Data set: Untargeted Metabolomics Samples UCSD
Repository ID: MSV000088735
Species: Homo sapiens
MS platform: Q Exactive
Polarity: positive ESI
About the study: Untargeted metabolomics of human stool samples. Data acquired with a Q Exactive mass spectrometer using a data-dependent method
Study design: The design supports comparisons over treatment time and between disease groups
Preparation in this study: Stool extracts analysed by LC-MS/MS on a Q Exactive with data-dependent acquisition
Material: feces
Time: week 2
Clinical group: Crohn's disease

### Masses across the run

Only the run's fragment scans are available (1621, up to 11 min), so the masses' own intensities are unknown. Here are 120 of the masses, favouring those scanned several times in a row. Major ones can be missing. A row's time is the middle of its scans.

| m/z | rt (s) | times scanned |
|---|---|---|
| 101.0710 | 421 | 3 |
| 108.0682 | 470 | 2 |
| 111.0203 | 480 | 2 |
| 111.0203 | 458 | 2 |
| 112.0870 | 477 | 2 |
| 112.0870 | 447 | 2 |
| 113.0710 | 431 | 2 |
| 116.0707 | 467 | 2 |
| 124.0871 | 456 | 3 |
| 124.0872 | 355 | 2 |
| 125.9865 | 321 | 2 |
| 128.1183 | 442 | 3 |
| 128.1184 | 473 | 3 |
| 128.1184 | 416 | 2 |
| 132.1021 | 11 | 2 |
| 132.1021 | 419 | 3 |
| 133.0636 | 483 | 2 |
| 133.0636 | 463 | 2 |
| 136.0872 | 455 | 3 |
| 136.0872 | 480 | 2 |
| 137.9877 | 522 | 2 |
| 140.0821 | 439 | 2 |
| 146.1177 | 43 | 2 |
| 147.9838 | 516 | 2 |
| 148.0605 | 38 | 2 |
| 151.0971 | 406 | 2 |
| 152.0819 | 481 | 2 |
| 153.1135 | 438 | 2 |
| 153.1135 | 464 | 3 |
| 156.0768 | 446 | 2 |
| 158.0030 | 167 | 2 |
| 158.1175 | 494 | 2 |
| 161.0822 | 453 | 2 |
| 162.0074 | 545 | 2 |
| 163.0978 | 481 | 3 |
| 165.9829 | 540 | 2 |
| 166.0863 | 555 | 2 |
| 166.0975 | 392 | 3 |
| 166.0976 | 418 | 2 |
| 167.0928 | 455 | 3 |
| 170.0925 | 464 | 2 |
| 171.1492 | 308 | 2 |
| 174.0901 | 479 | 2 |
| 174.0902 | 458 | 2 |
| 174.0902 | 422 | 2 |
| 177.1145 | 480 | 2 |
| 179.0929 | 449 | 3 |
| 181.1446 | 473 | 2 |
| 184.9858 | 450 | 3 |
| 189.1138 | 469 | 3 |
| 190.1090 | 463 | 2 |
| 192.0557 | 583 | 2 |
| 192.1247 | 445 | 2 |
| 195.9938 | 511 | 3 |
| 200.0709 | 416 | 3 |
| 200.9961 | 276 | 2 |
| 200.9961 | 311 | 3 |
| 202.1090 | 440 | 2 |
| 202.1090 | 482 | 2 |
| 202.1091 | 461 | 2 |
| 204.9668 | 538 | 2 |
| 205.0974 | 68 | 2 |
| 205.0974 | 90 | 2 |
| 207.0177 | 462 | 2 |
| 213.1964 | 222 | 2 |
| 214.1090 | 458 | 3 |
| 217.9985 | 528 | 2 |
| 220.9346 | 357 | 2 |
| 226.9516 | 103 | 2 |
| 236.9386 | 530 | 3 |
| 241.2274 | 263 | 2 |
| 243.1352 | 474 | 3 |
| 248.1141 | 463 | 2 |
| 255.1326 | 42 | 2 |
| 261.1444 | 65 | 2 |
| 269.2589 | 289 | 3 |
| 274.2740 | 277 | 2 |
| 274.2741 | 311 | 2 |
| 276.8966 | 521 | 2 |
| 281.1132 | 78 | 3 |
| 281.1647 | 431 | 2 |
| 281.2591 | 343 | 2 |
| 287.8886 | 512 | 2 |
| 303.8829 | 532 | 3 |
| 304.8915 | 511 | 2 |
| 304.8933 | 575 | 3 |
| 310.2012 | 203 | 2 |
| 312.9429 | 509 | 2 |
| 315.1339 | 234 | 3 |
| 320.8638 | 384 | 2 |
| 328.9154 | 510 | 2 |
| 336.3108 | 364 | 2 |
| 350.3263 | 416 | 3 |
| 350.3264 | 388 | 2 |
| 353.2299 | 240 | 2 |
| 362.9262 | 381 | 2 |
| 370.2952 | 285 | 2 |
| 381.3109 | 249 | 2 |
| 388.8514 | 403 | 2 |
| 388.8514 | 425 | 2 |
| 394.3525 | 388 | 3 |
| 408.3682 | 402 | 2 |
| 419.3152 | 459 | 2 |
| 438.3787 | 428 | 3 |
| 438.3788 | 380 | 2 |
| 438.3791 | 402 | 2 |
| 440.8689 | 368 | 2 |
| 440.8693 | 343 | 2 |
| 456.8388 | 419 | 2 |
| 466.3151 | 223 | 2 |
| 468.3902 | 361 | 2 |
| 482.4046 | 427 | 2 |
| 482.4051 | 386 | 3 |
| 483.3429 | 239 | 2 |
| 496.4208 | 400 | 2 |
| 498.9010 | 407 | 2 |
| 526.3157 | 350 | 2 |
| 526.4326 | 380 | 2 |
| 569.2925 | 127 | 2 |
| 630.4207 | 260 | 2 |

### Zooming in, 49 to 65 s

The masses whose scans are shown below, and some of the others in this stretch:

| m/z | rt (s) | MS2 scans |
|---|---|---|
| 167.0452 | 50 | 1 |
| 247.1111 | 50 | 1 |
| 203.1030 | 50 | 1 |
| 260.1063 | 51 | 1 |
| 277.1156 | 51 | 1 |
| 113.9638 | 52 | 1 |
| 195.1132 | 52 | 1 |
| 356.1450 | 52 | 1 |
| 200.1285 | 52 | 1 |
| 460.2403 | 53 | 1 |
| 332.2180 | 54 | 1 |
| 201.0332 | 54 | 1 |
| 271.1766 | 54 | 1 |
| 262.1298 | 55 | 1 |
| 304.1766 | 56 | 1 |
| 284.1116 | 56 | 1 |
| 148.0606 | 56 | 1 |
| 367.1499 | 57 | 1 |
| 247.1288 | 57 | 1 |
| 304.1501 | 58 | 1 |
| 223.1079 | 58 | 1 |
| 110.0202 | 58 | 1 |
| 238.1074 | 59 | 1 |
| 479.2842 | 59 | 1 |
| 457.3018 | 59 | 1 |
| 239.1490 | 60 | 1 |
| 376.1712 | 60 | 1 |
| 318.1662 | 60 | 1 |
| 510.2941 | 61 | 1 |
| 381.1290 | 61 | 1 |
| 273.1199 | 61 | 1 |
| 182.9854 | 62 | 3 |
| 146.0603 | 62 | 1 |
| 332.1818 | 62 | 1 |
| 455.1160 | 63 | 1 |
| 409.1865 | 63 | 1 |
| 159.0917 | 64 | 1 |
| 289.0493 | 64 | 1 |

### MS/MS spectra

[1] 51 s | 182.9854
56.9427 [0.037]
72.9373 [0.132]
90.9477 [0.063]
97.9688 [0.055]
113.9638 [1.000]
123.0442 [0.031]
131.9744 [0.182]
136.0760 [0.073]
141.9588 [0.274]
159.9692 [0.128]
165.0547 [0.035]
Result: Reads as inorganic or metal-containing ion.

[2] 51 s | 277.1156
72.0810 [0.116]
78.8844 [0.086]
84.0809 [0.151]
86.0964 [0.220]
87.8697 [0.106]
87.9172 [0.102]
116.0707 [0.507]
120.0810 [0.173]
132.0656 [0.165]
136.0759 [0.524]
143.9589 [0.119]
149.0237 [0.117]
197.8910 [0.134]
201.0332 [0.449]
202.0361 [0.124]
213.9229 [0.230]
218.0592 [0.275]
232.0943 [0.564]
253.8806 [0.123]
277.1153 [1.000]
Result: C12H18N2NaO4+; most likely C12H18N2O4 as [M+Na]+. No structure assigned. Class: Carboxylic acids and derivatives. A better scan would help confirm this.
Fragment ions:
  277.1153 = C12H18N2NaO4+ precursor
  232.0943 = C11H15NNaO3+ loss of CH3NO
  149.0237 = C8H5O3+
  136.0759 = C8H10NO+
  132.0656 = C5H10NO3+
  120.0810 = C8H10N+
  116.0707 = C5H10NO2+
  86.0964 = C5H12N+
  84.0809 = C5H10N+
  72.0810 = C4H10N+

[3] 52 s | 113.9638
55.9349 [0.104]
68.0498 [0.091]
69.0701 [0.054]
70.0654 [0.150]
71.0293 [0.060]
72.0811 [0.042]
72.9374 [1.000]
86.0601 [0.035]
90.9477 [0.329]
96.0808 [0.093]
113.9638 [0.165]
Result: Likely iron adduct ion: FeC2H4NO+.

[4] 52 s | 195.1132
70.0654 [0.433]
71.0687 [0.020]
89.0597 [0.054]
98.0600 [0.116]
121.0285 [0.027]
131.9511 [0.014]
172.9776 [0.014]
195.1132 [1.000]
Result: C10H15N2O2+; most likely C10H14N2O2 as [M+H]+. No structure assigned.
Fragment ions:
  195.1132 = C10H15N2O2+ precursor
  121.0285 = C7H5O2+ loss of C3H10N2
  98.0600 = C5H8NO+ loss of C5H7NO
  70.0654 = C4H8N+
Candidates for C10H14N2O2 [M+H]+, with the chance of each:
  O=C1C2CCCN2C(=O)C2CCCN12, p=50%
  C=CCC1NC(=O)C2CCCN2C1=O, p=4%
  O=C1NC2(CCC2)C(=O)N2CCCC12, p=3%
  other, p=43%

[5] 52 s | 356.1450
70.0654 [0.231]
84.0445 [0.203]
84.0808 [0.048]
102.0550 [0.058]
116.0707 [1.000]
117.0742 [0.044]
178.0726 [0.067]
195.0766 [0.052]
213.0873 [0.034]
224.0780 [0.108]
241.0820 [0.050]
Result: C15H22N3O7+; most likely C15H21N3O7 as [M+H]+. No structure assigned.
Fragment ions:
  241.0820 = C10H13N2O5+
  195.0766 = C9H11N2O3+
  116.0707 = C5H10NO2+
  102.0550 = C4H8NO2+
  84.0808 = C5H10N+
  84.0445 = C4H6NO+
  70.0654 = C4H8N+
Candidates, with the chance of each:
  Glu-Glu-Pro, NC(CCC(=O)O)C(=O)NC(CCC(=O)O)C(=O)N1CCCC1C(=O)O as [M+H-H2O]+, p=18%
  O=C(O)CCC(NC(=O)C1CCC(=O)N1)C(=O)N1CCCC1C(=O)O as [M+H]+ (in silico), p=13%
  other, p=69%

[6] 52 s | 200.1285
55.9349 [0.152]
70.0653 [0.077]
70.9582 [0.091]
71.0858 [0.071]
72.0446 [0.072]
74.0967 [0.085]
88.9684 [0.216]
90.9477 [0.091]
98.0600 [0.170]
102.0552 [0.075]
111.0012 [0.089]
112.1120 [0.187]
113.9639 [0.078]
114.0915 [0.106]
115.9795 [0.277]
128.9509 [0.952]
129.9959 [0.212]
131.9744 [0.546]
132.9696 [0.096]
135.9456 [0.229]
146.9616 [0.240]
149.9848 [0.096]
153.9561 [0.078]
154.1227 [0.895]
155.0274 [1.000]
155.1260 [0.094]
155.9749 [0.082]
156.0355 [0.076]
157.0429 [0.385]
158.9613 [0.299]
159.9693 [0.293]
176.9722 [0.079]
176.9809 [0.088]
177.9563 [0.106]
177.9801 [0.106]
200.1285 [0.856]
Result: The ion is C10H18NO3+. Much of the strong signal is not assigned to this ion.

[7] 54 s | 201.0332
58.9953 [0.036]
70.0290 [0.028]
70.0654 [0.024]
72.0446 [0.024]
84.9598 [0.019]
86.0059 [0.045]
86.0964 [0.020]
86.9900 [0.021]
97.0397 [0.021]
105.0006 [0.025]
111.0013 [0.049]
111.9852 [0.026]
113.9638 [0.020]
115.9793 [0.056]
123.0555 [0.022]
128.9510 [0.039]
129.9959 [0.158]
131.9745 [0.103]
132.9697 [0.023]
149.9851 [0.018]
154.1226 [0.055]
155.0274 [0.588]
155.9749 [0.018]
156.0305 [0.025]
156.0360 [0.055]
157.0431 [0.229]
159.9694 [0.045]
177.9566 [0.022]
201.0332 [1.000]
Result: Reads as inorganic or metal-containing ion. A better scan would help confirm this.

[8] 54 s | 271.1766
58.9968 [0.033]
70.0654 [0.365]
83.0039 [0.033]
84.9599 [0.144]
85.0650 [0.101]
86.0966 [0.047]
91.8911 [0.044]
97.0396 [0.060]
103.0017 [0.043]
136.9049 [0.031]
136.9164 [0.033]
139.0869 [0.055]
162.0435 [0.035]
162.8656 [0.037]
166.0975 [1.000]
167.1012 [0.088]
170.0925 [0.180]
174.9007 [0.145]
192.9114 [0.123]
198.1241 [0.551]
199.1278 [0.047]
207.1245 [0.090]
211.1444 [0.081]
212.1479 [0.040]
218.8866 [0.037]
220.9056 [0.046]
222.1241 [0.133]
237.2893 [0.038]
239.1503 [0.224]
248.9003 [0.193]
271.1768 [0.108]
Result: Best ion formula, uncertain: C12H23N4O3+. This ion alone may not settle the call.
Fragment ions:
  271.1768 = C12H23N4O3+ precursor
  239.1503 = C11H19N4O2+ loss of CH4O
  222.1241 = C11H16N3O2+
  211.1444 = C11H19N2O2+ loss of CH4N2O
  207.1245 = C10H15N4O+
  198.1241 = C9H16N3O2+ loss of C3H7NO
  170.0925 = C7H12N3O2+
  166.0975 = C8H12N3O+
  139.0869 = C7H11N2O+
  97.0396 = C4H5N2O+
  86.0966 = C5H12N+
  85.0650 = C5H9O+
  70.0654 = C4H8N+

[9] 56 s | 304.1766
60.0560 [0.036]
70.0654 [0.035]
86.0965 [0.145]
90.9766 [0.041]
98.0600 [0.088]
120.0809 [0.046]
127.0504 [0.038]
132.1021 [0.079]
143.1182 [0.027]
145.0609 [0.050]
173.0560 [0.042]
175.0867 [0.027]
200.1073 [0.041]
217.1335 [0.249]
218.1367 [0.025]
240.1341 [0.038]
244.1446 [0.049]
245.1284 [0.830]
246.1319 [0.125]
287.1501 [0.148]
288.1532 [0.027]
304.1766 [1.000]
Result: [M+H]+ of C15H21N5O2; a weak lead is N=C(N)NCCCC1NC(=O)C(Cc2ccccc2)NC1=O or something close to it.
Fragment ions:
  304.1766 = C15H22N5O2+ precursor
  287.1501 = C15H19N4O2+ loss of NH3
  245.1284 = C14H17N2O2+ loss of CH5N3
  244.1446 = C14H18N3O+ loss of CH4N2O
  217.1335 = C13H17N2O+ loss of C2H5N3O
  200.1073 = C13H14NO+
  132.1021 = C6H14NO2+
  127.0504 = C5H7N2O2+
  120.0809 = C8H10N+
  98.0600 = C5H8NO+
  86.0965 = C5H12N+
  70.0654 = C4H8N+

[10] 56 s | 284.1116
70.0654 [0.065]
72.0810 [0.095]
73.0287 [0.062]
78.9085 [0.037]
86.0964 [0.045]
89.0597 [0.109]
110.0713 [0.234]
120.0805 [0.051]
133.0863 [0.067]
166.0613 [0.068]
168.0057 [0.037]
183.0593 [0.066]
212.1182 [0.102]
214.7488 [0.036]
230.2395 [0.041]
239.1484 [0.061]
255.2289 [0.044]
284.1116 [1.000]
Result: Best ion formula, uncertain: C12H15N5NaO2+. This ion alone may not settle the call.
Fragment ions:
  284.1116 = C12H15N5NaO2+ precursor
  166.0613 = C7H8N3O2+
  120.0805 = C8H10N+
  110.0713 = C5H8N3+
  86.0964 = C5H12N+
  73.0287 = C3H5O2+
  72.0810 = C4H10N+
  70.0654 = C4H8N+

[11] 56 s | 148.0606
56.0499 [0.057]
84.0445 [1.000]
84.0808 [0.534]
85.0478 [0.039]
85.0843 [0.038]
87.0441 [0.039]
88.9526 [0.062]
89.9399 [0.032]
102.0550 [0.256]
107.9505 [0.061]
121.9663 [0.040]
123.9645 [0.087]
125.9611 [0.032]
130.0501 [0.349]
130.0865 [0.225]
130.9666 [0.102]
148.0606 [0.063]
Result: [M+H]+ of C5H9NO4: glutamic acid, NC(CCC(=O)O)C(=O)O.
Fragment ions:
  148.0606 = C5H10NO4+ precursor
  130.0501 = C5H8NO3+ loss of H2O
  102.0550 = C4H8NO2+ loss of CH2O2
  84.0445 = C4H6NO+ loss of CH2O2 + H2O
  56.0499 = C3H6N+ loss of C2H4O4
Candidates for C5H9NO4 [M+H]+, with the chance of each:
  glutamic acid, NC(CCC(=O)O)C(=O)O, p=95%
  other, p=5%

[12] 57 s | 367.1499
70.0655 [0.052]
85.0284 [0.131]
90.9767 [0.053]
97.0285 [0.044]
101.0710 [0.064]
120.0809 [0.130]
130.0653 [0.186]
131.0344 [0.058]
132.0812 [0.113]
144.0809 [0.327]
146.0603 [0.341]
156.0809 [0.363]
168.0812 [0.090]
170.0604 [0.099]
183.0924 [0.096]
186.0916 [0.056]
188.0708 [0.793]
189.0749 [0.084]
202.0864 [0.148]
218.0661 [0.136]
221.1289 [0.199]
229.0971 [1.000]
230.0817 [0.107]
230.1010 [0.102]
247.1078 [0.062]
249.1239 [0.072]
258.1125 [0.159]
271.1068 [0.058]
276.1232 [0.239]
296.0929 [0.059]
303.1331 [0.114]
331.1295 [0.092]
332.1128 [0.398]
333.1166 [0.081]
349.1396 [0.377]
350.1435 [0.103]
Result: [M+H]+ of C17H22N2O7; probably 1-beta-D-Glucopyranosyl-L-tryptophan, NC(Cc1cn(C2OC(CO)C(O)C(O)C2O)c2ccccc12)C(=O)O or a near isomer.
Fragment ions:
  349.1396 = C17H21N2O6+ loss of H2O
  332.1128 = C17H18NO6+ loss of H2O + NH3
  331.1295 = C17H19N2O5+ loss of 2 H2O
  296.0929 = C17H14NO4+
  276.1232 = C15H18NO4+ loss of C2H5NO3
  258.1125 = C15H16NO3+
  249.1239 = C13H17N2O3+
  247.1078 = C13H15N2O3+
  230.0817 = C13H12NO3+
  229.0971 = C13H13N2O2+
  221.1289 = C12H17N2O2+
  218.0661 = C8H12NO6+
  202.0864 = C12H12NO2+
  188.0708 = C11H10NO2+
  186.0916 = C12H12NO+
  183.0924 = C12H11N2+
  170.0604 = C11H8NO+
  168.0812 = C12H10N+
  156.0809 = C11H10N+
  146.0603 = C9H8NO+
  144.0809 = C10H10N+
  132.0812 = C9H10N+
  131.0344 = C5H7O4+
  130.0653 = C9H8N+
  120.0809 = C8H10N+
  101.0710 = C4H9N2O+
  97.0285 = C5H5O2+
  85.0284 = C4H5O2+
  70.0655 = C4H8N+

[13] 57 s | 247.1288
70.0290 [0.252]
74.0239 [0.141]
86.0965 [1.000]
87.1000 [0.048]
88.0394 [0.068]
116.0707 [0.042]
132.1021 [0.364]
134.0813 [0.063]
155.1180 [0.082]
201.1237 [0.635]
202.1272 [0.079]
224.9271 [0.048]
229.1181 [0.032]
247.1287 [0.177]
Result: C10H19N2O5+; most likely C10H18N2O5 as [M+H]+. No structure assigned.
Fragment ions:
  247.1287 = C10H19N2O5+ precursor
  201.1237 = C9H17N2O3+ loss of CH2O2
  155.1180 = C8H15N2O+ loss of C2H4O4
  134.0813 = C5H12NO3+
  132.1021 = C6H14NO2+
  116.0707 = C5H10NO2+
  88.0394 = C3H6NO2+
  86.0965 = C5H12N+
  74.0239 = C2H4NO2+
  70.0290 = C3H4NO+
Candidates for C10H18N2O5 [M+H]+, with the chance of each:
  beta-Aspartylleucine, CC(C)CC(NC(=O)CC(N)C(=O)O)C(=O)O, p=43%
  Asp-Ile, CCC(C)C(NC(=O)C(N)CC(=O)O)C(=O)O, p=3%
  other, p=54%

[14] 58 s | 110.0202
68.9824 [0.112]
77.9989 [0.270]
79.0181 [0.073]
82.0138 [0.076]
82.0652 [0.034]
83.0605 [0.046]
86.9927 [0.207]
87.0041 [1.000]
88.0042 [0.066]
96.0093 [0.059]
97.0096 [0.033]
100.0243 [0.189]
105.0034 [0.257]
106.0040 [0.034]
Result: Reads as inorganic or metal-containing ion.

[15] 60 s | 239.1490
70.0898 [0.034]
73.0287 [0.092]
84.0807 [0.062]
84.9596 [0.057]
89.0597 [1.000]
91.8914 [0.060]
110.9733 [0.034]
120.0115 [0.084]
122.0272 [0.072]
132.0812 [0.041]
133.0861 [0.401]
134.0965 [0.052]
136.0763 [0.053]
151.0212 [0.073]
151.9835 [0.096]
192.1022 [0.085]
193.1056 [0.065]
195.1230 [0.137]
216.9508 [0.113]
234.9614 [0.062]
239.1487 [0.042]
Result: Likely pentaethylene glycol, OCCOCCOCCOCCOCCO (C10H22O6, [M+H]+). A better scan would help confirm this.
Fragment ions:
  239.1487 = C10H23O6+ precursor
  195.1230 = C8H19O5+ loss of C2H4O
  133.0861 = C6H13O3+
  89.0597 = C4H9O2+
  73.0287 = C3H5O2+
Candidates for C10H22O6 [M+H]+, with the chance of each:
  pentaethylene glycol, OCCOCCOCCOCCOCCO, p=84%
  other, p=16%

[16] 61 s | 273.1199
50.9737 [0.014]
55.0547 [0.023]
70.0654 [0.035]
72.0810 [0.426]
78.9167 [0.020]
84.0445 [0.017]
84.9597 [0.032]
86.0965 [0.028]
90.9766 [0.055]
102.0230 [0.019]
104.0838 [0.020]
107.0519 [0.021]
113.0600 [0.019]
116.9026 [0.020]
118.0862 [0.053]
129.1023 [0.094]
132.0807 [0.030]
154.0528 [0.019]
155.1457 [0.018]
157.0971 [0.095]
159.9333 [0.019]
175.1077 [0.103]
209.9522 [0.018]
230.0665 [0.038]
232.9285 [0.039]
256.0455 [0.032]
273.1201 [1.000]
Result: Fragments with one fitting formula: 157.0971 C7H13N2O2+, 132.0807 C9H10N+, 129.1023 C6H13N2O+, 118.0862 C5H12NO2+, 86.0965 C5H12N+, 72.0810 C4H10N+, 70.0654 C4H8N+, 55.0547 C4H7+.

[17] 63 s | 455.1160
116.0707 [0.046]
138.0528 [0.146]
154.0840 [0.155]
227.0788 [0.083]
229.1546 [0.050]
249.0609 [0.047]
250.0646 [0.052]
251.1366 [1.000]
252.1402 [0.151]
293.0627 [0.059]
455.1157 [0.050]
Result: The ion is C18H24NaO12+. This ion alone may not settle the call. Much of the strong signal is not assigned to this ion.

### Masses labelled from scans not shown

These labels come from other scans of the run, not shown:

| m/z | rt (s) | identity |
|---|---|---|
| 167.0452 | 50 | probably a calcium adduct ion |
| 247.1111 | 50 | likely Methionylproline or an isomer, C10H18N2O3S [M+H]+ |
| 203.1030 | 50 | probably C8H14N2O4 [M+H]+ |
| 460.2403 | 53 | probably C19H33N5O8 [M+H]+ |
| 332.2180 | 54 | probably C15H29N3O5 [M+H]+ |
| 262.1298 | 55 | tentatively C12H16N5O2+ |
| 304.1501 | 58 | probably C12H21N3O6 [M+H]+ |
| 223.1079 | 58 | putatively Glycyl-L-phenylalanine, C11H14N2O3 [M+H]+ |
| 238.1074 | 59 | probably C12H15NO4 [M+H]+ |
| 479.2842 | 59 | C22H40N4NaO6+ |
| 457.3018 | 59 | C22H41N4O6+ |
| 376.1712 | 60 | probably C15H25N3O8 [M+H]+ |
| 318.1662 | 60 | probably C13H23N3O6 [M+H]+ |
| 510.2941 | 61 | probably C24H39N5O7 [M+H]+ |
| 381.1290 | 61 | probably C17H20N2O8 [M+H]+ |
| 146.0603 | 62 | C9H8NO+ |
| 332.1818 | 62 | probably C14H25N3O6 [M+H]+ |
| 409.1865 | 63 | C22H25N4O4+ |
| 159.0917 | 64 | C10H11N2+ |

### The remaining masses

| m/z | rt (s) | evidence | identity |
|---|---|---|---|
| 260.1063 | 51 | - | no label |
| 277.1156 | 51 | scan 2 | probably C12H18N2O4 [M+Na]+ |
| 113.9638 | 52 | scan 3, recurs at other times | probably an iron adduct ion (perhaps background, or a peak's tail) |
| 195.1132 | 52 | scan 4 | probably C10H14N2O2 [M+H]+ |
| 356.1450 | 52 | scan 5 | probably C15H21N3O7 [M+H]+ |
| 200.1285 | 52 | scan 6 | probably C10H18NO3+ (the spectrum may be mixed) |
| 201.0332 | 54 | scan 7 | probably an inorganic or metal-containing ion |
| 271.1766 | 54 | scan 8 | tentatively C12H23N4O3+ |
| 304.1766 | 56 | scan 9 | tentatively N=C(N)NCCCC1NC(=O)C(Cc2ccccc2)NC1=O or an isomer, C15H21N5O2 [M+H]+ |
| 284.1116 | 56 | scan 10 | tentatively C12H15N5NaO2+ |
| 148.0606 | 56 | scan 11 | glutamic acid, C5H9NO4 [M+H]+ |
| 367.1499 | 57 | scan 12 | likely 1-beta-D-Glucopyranosyl-L-tryptophan or an isomer, C17H22N2O7 [M+H]+ |
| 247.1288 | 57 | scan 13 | probably C10H18N2O5 [M+H]+ |
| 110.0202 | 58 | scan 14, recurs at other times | probably an inorganic or metal-containing ion (perhaps background, or a peak's tail) |
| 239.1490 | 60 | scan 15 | likely pentaethylene glycol, C10H22O6 [M+H]+, usually a lab contaminant |
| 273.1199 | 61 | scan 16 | no label |
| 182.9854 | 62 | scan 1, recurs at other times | probably an inorganic or metal-containing ion (perhaps background, or a peak's tail) |
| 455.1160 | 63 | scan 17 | probably C18H24NaO12+ (the spectrum may be mixed) |
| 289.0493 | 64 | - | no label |